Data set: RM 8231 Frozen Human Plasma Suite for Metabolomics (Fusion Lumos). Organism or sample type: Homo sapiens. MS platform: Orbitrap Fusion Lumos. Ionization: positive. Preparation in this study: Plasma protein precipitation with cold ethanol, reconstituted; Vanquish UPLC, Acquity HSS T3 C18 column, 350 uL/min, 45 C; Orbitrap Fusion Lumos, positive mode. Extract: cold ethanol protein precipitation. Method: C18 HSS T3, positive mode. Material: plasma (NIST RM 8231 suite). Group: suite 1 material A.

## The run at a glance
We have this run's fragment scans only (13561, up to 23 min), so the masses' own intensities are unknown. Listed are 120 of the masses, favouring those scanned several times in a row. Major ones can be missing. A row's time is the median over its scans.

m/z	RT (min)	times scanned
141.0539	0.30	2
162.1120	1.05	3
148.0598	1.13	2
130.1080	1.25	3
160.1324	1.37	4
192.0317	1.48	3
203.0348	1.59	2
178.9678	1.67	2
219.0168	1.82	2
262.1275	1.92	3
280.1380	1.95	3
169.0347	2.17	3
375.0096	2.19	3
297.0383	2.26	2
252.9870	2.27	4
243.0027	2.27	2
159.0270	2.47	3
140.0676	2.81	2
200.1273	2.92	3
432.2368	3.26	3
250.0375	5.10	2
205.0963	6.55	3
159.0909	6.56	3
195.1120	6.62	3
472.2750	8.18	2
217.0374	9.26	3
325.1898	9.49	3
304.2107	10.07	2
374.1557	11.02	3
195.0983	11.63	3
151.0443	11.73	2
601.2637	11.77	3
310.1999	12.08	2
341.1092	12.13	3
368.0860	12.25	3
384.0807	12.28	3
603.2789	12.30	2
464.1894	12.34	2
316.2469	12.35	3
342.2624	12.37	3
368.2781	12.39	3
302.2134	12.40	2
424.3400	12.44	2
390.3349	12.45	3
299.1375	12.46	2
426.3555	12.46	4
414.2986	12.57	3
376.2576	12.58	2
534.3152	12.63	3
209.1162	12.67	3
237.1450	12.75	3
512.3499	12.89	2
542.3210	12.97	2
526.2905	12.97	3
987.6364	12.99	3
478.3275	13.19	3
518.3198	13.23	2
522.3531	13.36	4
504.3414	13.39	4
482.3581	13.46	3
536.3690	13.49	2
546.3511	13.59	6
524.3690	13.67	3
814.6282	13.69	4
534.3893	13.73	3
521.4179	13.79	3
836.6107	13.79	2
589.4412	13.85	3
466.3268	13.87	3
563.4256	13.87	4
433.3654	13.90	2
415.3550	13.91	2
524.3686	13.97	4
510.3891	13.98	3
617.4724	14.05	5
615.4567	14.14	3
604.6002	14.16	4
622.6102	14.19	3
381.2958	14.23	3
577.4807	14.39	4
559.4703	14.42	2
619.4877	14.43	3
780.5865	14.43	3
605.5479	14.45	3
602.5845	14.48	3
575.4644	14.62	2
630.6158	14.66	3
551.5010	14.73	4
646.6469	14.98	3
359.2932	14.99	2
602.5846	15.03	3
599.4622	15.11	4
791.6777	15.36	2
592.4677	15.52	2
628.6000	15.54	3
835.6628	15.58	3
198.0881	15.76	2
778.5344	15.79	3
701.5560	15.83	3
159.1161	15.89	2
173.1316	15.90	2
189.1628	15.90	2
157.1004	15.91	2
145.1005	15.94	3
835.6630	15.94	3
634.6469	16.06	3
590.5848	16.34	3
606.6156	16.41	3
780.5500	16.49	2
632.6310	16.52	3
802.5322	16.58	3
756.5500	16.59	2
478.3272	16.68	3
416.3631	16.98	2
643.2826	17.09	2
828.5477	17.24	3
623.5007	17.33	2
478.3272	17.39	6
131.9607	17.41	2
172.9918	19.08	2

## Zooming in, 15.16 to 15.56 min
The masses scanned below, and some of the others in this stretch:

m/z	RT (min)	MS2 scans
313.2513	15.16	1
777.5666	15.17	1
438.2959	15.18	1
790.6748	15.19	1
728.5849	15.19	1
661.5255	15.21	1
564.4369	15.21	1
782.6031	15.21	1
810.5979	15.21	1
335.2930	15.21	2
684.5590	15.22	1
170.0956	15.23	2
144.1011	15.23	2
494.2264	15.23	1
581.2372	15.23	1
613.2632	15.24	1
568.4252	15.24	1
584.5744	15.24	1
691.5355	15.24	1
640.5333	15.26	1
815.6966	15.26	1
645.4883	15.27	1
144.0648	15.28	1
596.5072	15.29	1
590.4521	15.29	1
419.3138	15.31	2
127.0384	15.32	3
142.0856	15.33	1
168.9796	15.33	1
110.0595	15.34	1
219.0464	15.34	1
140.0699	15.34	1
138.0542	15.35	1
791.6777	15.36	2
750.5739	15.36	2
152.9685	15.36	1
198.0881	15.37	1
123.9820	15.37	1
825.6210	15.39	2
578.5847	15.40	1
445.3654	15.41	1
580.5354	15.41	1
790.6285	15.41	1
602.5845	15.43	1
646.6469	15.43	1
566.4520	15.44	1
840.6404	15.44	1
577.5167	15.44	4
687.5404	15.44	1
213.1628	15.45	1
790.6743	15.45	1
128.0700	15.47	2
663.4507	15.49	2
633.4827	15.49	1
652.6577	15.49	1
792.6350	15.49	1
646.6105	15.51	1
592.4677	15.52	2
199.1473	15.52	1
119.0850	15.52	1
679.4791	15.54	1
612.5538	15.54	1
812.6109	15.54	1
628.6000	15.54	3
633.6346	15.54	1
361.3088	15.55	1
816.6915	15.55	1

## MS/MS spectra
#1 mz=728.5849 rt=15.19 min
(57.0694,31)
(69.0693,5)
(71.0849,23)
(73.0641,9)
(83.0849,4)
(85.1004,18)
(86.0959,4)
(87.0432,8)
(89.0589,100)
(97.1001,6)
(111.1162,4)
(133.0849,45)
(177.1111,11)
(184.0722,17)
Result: [M+NH4]+ of C38H78O11; a weak lead is CCCCCCCCCCCCCCCCCCOCCOCCOCCOCCOCCOCCOCCOCCOCCOCCO or something close to it. (p = 0.69). Likely class: Organooxygen compounds.
Annotated peaks:
m/z 57.0694 C4H9+
m/z 69.0693 C5H9+
m/z 71.0849 C5H11+
m/z 73.0641 C4H9O+
m/z 83.0849 C6H11+
m/z 85.1004 C6H13+
m/z 87.0432 C4H7O2+
m/z 97.1001 C7H13+

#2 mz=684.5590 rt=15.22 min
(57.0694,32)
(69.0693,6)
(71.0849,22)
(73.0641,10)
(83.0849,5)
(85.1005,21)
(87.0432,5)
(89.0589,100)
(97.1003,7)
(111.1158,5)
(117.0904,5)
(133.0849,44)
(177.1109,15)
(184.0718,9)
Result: [M+NH4]+ of C36H74O10; a weak lead is CCCCCCCCCCCCCCCCCCOCCOCCOCCOCCOCCOCCOCCOCCOCCO or something close to it. (p = 0.54). Likely class: Organooxygen compounds.
Annotated peaks:
m/z 57.0694 C4H9+
m/z 69.0693 C5H9+
m/z 71.0849 C5H11+
m/z 73.0641 C4H9O+
m/z 83.0849 C6H11+
m/z 85.1005 C6H13+
m/z 87.0432 C4H7O2+
m/z 97.1003 C7H13+
m/z 111.1158 C8H15+
m/z 117.0904 C6H13O2+

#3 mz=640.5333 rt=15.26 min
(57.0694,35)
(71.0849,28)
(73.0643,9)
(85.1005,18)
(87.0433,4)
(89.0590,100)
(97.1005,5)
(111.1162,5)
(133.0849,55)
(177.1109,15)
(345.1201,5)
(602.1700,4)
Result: [M+NH4]+ of C34H70O9; a weak lead is CCCCCCCCCCCCCCCCCCOCCOCCOCCOCCOCCOCCOCCOCCO or something close to it. (p = 0.62). Likely class: Organooxygen compounds.
Annotated peaks:
m/z 57.0694 C4H9+
m/z 71.0849 C5H11+
m/z 73.0643 C4H9O+
m/z 85.1005 C6H13+
m/z 87.0433 C4H7O2+
m/z 97.1005 C7H13+
m/z 111.1162 C8H15+

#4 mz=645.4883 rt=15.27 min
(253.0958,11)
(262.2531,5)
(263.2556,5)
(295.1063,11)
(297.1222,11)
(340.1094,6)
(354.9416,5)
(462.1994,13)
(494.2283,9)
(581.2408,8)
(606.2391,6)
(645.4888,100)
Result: Appears at about the same time as scan 3, and together they fit one molecule, C34H70O9, as [M+NH4]+ there and [M+Na]+ here. The ion is then C34H70NaO9+.

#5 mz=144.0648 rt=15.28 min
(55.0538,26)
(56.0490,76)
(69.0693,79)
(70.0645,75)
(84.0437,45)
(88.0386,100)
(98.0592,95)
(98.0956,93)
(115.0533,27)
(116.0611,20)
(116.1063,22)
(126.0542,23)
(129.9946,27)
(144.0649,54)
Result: Mass differences fit H2O to 126.0542, CH2O2 to 98.0592, C2H4O2 to 84.0437, C2H2O3 to 70.0645. Low-mass fragments fit 126.0542 C6H8NO2+, 98.0592 C5H8NO+, 88.0386 C3H6NO2+, 84.0437 C4H6NO+, 70.0645 C4H8N+, 69.0693 C5H9+, 56.0490 C3H6N+, 55.0538 C4H7+.

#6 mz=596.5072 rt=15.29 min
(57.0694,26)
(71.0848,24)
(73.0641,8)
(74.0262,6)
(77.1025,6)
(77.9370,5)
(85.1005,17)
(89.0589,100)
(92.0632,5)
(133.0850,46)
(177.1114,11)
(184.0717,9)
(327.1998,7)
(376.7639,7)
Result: Ion C32H70NO8+, likely [M+NH4]+ of C32H66O8; structure open. (p = 0.83). Likely class: Organooxygen compounds.
Annotated peaks:
m/z 57.0694 C4H9+
m/z 71.0848 C5H11+
m/z 73.0641 C4H9O+
m/z 85.1005 C6H13+
m/z 327.1998 C14H31O8+
Ranked candidates for C32H66O8 [M+NH4]+:
CCCCCCCCCCCCCCCCCCOCCOCCOCCOCCOCCOCCOCCO 49%
something else 51%

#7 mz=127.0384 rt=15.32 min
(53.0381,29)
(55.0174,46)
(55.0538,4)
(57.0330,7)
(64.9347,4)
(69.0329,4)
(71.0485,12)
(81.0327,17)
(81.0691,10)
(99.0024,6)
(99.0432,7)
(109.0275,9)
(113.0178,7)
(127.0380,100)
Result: Composition C6H7O3+; not identified further. (p = 0.99).
Annotated peaks:
m/z 53.0381 C4H5+
m/z 55.0174 C3H3O+
m/z 55.0538 C4H7+
m/z 57.0330 C3H5O+
m/z 69.0329 C4H5O+
m/z 71.0485 C4H7O+
m/z 81.0327 C5H5O+
m/z 99.0432 C5H7O2+
m/z 109.0275 C6H5O2+
m/z 127.0380 C6H7O3+ (precursor)

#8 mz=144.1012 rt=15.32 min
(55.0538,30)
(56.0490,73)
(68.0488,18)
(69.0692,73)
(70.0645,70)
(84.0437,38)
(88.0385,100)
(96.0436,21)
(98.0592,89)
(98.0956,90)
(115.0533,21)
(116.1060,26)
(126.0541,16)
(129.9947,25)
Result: Composition C7H14NO2+; not identified further. (p = 0.99).
Annotated peaks:
m/z 55.0538 C4H7+
m/z 56.0490 C3H6N+
m/z 68.0488 C4H6N+
m/z 69.0692 C5H9+
m/z 70.0645 C4H8N+
m/z 84.0437 C4H6NO+
m/z 88.0385 C3H6NO2+
m/z 96.0436 C5H6NO+
m/z 98.0592 C5H8NO+
m/z 98.0956 C6H12N+
m/z 116.1060 C6H14NO+

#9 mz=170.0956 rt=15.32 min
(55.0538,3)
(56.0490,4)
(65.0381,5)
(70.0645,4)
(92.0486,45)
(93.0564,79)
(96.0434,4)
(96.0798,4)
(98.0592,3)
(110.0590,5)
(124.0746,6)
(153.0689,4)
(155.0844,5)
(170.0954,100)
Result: Composition C12H12N+; not identified further. (p = 1.00). Likely class: Benzene and substituted derivatives.
Annotated peaks:
m/z 56.0490 C3H6N+
m/z 65.0381 C5H5+
m/z 70.0645 C4H8N+
m/z 92.0486 C6H6N+
m/z 93.0564 C6H7N+•
m/z 153.0689 C12H9+
m/z 170.0954 C12H12N+ (precursor)

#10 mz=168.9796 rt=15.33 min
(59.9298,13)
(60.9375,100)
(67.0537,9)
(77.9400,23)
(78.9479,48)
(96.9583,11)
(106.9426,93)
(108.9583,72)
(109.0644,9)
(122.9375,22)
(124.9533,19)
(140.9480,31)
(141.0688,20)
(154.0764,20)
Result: Reads as inorganic or metal-containing ion. (p = 0.80)

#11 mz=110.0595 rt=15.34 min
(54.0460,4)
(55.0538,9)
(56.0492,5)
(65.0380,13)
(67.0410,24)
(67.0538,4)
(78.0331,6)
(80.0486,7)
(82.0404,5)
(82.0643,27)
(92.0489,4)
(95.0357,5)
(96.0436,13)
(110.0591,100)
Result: Composition C6H8NO+; not identified further. (p = 1.00).
Annotated peaks:
m/z 55.0538 C4H7+
m/z 56.0492 C3H6N+
m/z 65.0380 C5H5+
m/z 67.0538 C5H7+
m/z 78.0331 C5H4N+
m/z 80.0486 C5H6N+
m/z 82.0643 C5H8N+
m/z 92.0489 C6H6N+
m/z 95.0357 C5H5NO+•
m/z 96.0436 C5H6NO+
m/z 110.0591 C6H8NO+ (precursor)

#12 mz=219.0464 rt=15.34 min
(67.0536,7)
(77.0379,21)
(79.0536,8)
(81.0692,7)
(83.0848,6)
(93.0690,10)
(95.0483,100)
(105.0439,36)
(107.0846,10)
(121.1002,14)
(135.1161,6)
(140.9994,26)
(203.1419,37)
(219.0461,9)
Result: C12H10O2S, seen as [M+H]+; assigned to Diphenylsulfone, O=S(=O)(c1ccccc1)c1ccccc1. (p = 0.94). Likely class: Benzene and substituted derivatives.
Annotated peaks:
m/z 67.0536 C5H7+
m/z 77.0379 C6H5+ phenyl
m/z 79.0536 C6H7+ (*c1ccccc1)
m/z 95.0483 C6H7O+
m/z 140.9994 C6H5O2S+ (*S(=O)(=O)c1ccccc1)
m/z 219.0461 C12H11O2S+ (precursor)
Ranked candidates for C12H10O2S [M+H]+:
Diphenylsulfone, O=S(=O)(c1ccccc1)c1ccccc1 94%
something else 6%

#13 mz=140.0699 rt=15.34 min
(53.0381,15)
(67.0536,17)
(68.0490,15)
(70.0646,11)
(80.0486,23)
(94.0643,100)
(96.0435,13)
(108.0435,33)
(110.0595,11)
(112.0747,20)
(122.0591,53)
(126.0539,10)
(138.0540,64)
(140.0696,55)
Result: Composition C7H10NO2+; not identified further. (p = 1.00).
Annotated peaks:
m/z 53.0381 C4H5+
m/z 67.0536 C5H7+
m/z 68.0490 C4H6N+
m/z 70.0646 C4H8N+
m/z 80.0486 C5H6N+
m/z 94.0643 C6H8N+
m/z 96.0435 C5H6NO+
m/z 108.0435 C6H6NO+
m/z 110.0595 C6H8NO+
m/z 112.0747 C6H10NO+
m/z 122.0591 C7H8NO+
m/z 126.0539 C6H8NO2+
m/z 140.0696 C7H10NO2+ (precursor)

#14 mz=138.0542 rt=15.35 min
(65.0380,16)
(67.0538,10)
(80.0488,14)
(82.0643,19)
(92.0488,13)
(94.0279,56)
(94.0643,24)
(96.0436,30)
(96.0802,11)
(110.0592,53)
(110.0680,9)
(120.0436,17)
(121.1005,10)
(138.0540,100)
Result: Composition C7H8NO2+; not identified further. (p = 0.99).
Annotated peaks:
m/z 65.0380 C5H5+
m/z 67.0538 C5H7+
m/z 80.0488 C5H6N+
m/z 82.0643 C5H8N+
m/z 92.0488 C6H6N+
m/z 94.0279 C5H4NO+
m/z 94.0643 C6H8N+
m/z 96.0436 C5H6NO+
m/z 110.0592 C6H8NO+
m/z 120.0436 C7H6NO+
m/z 138.0540 C7H8NO2+ (precursor)

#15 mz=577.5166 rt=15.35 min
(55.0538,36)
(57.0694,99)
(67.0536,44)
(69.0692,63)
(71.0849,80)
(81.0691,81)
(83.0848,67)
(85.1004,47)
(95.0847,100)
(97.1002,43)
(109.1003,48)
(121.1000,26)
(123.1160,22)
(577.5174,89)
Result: Best ion formula, uncertain: C37H69O4+.
Annotated peaks:
m/z 55.0538 C4H7+
m/z 57.0694 C4H9+
m/z 67.0536 C5H7+
m/z 69.0692 C5H9+
m/z 71.0849 C5H11+
m/z 81.0691 C6H9+
m/z 83.0848 C6H11+
m/z 85.1004 C6H13+
m/z 95.0847 C7H11+
m/z 97.1002 C7H13+
m/z 109.1003 C8H13+
m/z 121.1000 C9H13+
m/z 123.1160 C9H15+
m/z 577.5174 C37H69O4+ (precursor)

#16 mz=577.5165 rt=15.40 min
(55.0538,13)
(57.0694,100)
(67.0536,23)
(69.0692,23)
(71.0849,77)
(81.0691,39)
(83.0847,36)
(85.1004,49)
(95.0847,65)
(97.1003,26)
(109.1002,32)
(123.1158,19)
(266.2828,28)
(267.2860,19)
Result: Composition C37H69O4+; not identified further. (p = 1.00). Likely class: Glycerolipids.
Annotated peaks:
m/z 55.0538 C4H7+
m/z 57.0694 C4H9+
m/z 67.0536 C5H7+
m/z 69.0692 C5H9+
m/z 71.0849 C5H11+
m/z 81.0691 C6H9+
m/z 83.0847 C6H11+
m/z 85.1004 C6H13+
m/z 95.0847 C7H11+
m/z 97.1003 C7H13+
m/z 109.1002 C8H13+
m/z 123.1158 C9H15+

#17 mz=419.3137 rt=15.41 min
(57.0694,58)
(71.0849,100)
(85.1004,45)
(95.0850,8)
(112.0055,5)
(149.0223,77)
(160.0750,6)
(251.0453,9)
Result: The ion is best explained as C26H43O4+.
Annotated peaks:
m/z 57.0694 C4H9+
m/z 71.0849 C5H11+
m/z 85.1004 C6H13+
m/z 95.0850 C7H11+
m/z 149.0223 C8H5O3+

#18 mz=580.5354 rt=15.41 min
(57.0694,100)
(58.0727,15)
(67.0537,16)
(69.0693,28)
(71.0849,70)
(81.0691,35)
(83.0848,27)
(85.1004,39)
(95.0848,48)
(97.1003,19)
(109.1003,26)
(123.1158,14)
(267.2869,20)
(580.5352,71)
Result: Low-mass fragments fit 123.1158 C9H15+, 109.1003 C8H13+, 97.1003 C7H13+, 95.0848 C7H11+, 85.1004 C6H13+, 83.0848 C6H11+, 81.0691 C6H9+, 71.0849 C5H11+, 69.0693 C5H9+, 67.0537 C5H7+, 57.0694 C4H9+.

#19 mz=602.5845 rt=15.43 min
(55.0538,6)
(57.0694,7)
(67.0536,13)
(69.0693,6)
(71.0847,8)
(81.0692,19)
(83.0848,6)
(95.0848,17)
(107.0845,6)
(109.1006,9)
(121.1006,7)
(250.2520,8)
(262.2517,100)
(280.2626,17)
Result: Composition C40H76NO2+; not identified further. (p = 1.00). Likely class: Fatty Acyls.
Annotated peaks:
m/z 55.0538 C4H7+
m/z 57.0694 C4H9+
m/z 67.0536 C5H7+
m/z 69.0693 C5H9+
m/z 71.0847 C5H11+
m/z 81.0692 C6H9+
m/z 83.0848 C6H11+
m/z 95.0848 C7H11+
m/z 107.0845 C8H11+
m/z 109.1006 C8H13+
m/z 121.1006 C9H13+
m/z 250.2520 C17H32N+
m/z 262.2517 C18H32N+

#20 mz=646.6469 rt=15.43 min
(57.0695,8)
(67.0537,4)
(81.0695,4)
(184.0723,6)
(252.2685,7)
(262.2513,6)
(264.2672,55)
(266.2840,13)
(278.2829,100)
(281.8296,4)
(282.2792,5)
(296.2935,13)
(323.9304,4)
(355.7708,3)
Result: Level 3: Cer 43:1;O2 | C43H85NO3 | [M+H-H2O]+.
Annotated peaks:
m/z 57.0695 C4H9+
m/z 81.0695 C6H9+
m/z 262.2513 C18H32N+
m/z 264.2672 C18H34N+
m/z 278.2829 C19H36N+
m/z 296.2935 C19H38NO+

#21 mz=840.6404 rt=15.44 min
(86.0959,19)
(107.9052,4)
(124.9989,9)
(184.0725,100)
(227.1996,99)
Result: [M+H]+ of PC 40:3, C48H90NO8P (rule-based lipid annotation). Sum composition; the individual chains are not resolved.
Annotated peaks:
m/z 86.0959 C5H12N+
m/z 124.9989 C2H6O4P+
m/z 184.0725 C5H15NO4P+
m/z 227.1996 C14H27O2+

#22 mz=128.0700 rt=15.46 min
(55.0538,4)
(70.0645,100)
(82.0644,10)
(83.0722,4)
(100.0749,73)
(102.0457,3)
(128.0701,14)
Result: Composition C6H10NO2+; not identified further. (p = 0.99).
Annotated peaks:
m/z 55.0538 C4H7+
m/z 70.0645 C4H8N+
m/z 82.0644 C5H8N+
m/z 100.0749 C5H10NO+
m/z 128.0701 C6H10NO2+ (precursor)
Ranked candidates for C6H9NO2 [M+H]+:
5,6,7,7a-tetrahydro-3H-pyrrolo[1,2-c][1,3]oxazol-1-one, O=C1OCN2CCCC12 21%
something else 79%

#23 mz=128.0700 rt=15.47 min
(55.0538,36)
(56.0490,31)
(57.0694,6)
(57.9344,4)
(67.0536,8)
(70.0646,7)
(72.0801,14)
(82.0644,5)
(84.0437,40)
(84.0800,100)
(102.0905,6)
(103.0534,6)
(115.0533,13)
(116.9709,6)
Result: Composition C6H10NO2+; not identified further. (p = 0.99).
Annotated peaks:
m/z 55.0538 C4H7+
m/z 56.0490 C3H6N+
m/z 57.0694 C4H9+
m/z 67.0536 C5H7+
m/z 70.0646 C4H8N+
m/z 72.0801 C4H10N+
m/z 82.0644 C5H8N+
m/z 84.0437 C4H6NO+
m/z 84.0800 C5H10N+

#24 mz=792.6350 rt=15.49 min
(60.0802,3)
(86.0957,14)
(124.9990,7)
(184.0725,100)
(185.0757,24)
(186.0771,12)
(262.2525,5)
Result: Composition C44H89NO8P+; not identified further. (p = 0.91) Likely class: Glycerophospholipids. The selected precursor is its M+2 isotope peak.

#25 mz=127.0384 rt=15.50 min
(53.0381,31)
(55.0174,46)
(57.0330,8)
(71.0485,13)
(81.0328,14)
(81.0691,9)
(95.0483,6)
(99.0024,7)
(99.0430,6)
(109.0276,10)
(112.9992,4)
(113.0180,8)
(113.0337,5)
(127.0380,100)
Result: Composition C6H7O3+; not identified further. (p = 0.99).
Annotated peaks:
m/z 53.0381 C4H5+
m/z 55.0174 C3H3O+
m/z 57.0330 C3H5O+
m/z 71.0485 C4H7O+
m/z 81.0328 C5H5O+
m/z 99.0430 C5H7O2+
m/z 109.0276 C6H5O2+
m/z 127.0380 C6H7O3+ (precursor)

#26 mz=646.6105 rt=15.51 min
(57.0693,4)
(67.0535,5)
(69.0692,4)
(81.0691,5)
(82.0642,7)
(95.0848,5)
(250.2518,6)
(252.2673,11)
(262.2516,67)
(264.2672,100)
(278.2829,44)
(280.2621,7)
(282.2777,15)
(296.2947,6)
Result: Lipid: Cer 42:3;O2 (C42H79NO3, [M+H]+). Sum composition; the individual chains are not resolved.
Annotated peaks:
m/z 57.0693 C4H9+
m/z 67.0535 C5H7+
m/z 69.0692 C5H9+
m/z 81.0691 C6H9+
m/z 82.0642 C5H8N+
m/z 95.0848 C7H11+
m/z 250.2518 C17H32N+
m/z 252.2673 C17H34N+
m/z 262.2516 C18H32N+
m/z 264.2672 C18H34N+
m/z 278.2829 C19H36N+
m/z 280.2621 C18H34NO+
m/z 282.2777 C18H36NO+

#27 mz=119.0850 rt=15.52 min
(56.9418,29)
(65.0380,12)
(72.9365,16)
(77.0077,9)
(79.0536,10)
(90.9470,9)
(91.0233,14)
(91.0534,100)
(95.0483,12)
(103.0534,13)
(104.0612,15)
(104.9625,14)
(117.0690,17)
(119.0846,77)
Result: Best ion formula, uncertain: C9H11+. (p = 0.78).
Annotated peaks:
m/z 65.0380 C5H5+
m/z 79.0536 C6H7+
m/z 91.0534 C7H7+
m/z 103.0534 C8H7+
m/z 104.0612 C8H8+•
m/z 119.0846 C9H11+ (precursor)

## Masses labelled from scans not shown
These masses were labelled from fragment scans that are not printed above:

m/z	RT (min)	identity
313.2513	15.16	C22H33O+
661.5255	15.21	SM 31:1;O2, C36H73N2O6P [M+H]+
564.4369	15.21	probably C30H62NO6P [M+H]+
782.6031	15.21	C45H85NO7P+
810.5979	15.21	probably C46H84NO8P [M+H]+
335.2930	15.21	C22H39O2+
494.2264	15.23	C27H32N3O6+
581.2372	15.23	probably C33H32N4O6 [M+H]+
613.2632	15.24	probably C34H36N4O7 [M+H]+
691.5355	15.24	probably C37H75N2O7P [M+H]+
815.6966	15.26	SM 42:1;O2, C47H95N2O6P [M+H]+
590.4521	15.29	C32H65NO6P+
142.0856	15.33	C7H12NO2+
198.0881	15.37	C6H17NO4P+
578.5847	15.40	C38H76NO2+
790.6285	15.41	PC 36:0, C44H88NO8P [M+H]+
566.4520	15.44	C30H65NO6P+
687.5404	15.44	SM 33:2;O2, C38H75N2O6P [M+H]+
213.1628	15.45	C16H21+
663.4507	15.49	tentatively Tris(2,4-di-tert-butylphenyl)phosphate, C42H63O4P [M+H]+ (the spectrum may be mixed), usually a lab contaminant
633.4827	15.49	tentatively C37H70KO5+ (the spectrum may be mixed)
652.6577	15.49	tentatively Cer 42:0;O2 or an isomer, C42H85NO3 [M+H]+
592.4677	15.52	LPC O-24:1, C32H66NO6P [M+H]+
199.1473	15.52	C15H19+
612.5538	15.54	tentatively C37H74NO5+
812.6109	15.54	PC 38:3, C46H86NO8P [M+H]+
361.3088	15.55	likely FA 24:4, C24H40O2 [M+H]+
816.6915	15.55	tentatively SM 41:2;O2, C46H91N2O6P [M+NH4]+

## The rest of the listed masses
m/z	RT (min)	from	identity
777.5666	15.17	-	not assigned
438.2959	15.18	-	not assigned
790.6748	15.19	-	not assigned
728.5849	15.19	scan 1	tentatively CCCCCCCCCCCCCCCCCCOCCOCCOCCOCCOCCOCCOCCOCCOCCOCCO or an isomer, C38H78O11 [M+NH4]+, usually a lab contaminant
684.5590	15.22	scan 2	tentatively CCCCCCCCCCCCCCCCCCOCCOCCOCCOCCOCCOCCOCCOCCOCCO or an isomer, C36H74O10 [M+NH4]+, usually a lab contaminant
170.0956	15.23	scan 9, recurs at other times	C12H12N+ (perhaps background, or a peak's tail)
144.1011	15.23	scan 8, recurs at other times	C7H14NO2+ (perhaps background, or a peak's tail)
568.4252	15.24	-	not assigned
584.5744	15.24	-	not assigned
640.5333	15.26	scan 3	tentatively CCCCCCCCCCCCCCCCCCOCCOCCOCCOCCOCCOCCOCCOCCO or an isomer, C34H70O9 [M+NH4]+, usually a lab contaminant
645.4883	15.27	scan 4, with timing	probably [M+Na]+ of the molecule that gives 640.5333 (tentatively CCCCCCCCCCCCCCCCCCOCCOCCOCCOCCOCCOCCOCCOCCO or an isomer), usually a lab contaminant
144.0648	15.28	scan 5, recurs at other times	not assigned (perhaps background, or a peak's tail)
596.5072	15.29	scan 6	probably C32H66O8 [M+NH4]+
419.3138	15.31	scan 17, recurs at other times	C26H43O4+ (perhaps background, or a peak's tail)
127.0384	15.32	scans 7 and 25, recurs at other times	C6H7O3+ (perhaps background, or a peak's tail)
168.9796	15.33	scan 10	probably an inorganic or metal-containing ion
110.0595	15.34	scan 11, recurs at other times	C6H8NO+ (perhaps background, or a peak's tail)
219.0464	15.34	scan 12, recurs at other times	Diphenylsulfone, C12H10O2S [M+H]+, usually a lab contaminant (perhaps background, or a peak's tail)
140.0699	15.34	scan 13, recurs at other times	C7H10NO2+ (perhaps background, or a peak's tail)
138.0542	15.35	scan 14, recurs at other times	C7H8NO2+ (perhaps background, or a peak's tail)
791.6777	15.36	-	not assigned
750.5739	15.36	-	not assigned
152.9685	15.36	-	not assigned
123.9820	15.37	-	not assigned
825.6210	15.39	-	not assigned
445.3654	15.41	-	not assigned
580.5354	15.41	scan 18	not assigned
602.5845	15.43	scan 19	C40H76NO2+
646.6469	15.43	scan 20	Cer 43:1;O2, C43H85NO3 [M+H-H2O]+
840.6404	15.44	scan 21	PC 40:3, C48H90NO8P [M+H]+
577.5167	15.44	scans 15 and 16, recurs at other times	tentatively C37H69O4+ (perhaps background, or a peak's tail)
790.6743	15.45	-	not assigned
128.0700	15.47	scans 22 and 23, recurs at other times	C6H10NO2+ (perhaps background, or a peak's tail)
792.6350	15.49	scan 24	perhaps an isotope peak of C44H89NO8P+
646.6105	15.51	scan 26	Cer 42:3;O2, C42H79NO3 [M+H]+
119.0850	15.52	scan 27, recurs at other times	tentatively C9H11+ (perhaps background, or a peak's tail)
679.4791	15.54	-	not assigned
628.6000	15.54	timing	probably [M+H-H2O]+ of the molecule that gives 646.6105 (Cer 42:3;O2)
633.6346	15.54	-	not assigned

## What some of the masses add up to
- At 15.26 min, 2 masses probably come from one molecule, tentatively CCCCCCCCCCCCCCCCCCOCCOCCOCCOCCOCCOCCOCCOCCO or an isomer (C34H70O9), usually a lab contaminant: 640.5333 [M+NH4]+ and 645.4883 [M+Na]+.
- At 15.51 min, 2 masses probably come from one molecule, Cer 42:3;O2 (C42H79NO3): 646.6105 [M+H]+ and 628.6000 [M+H-H2O]+.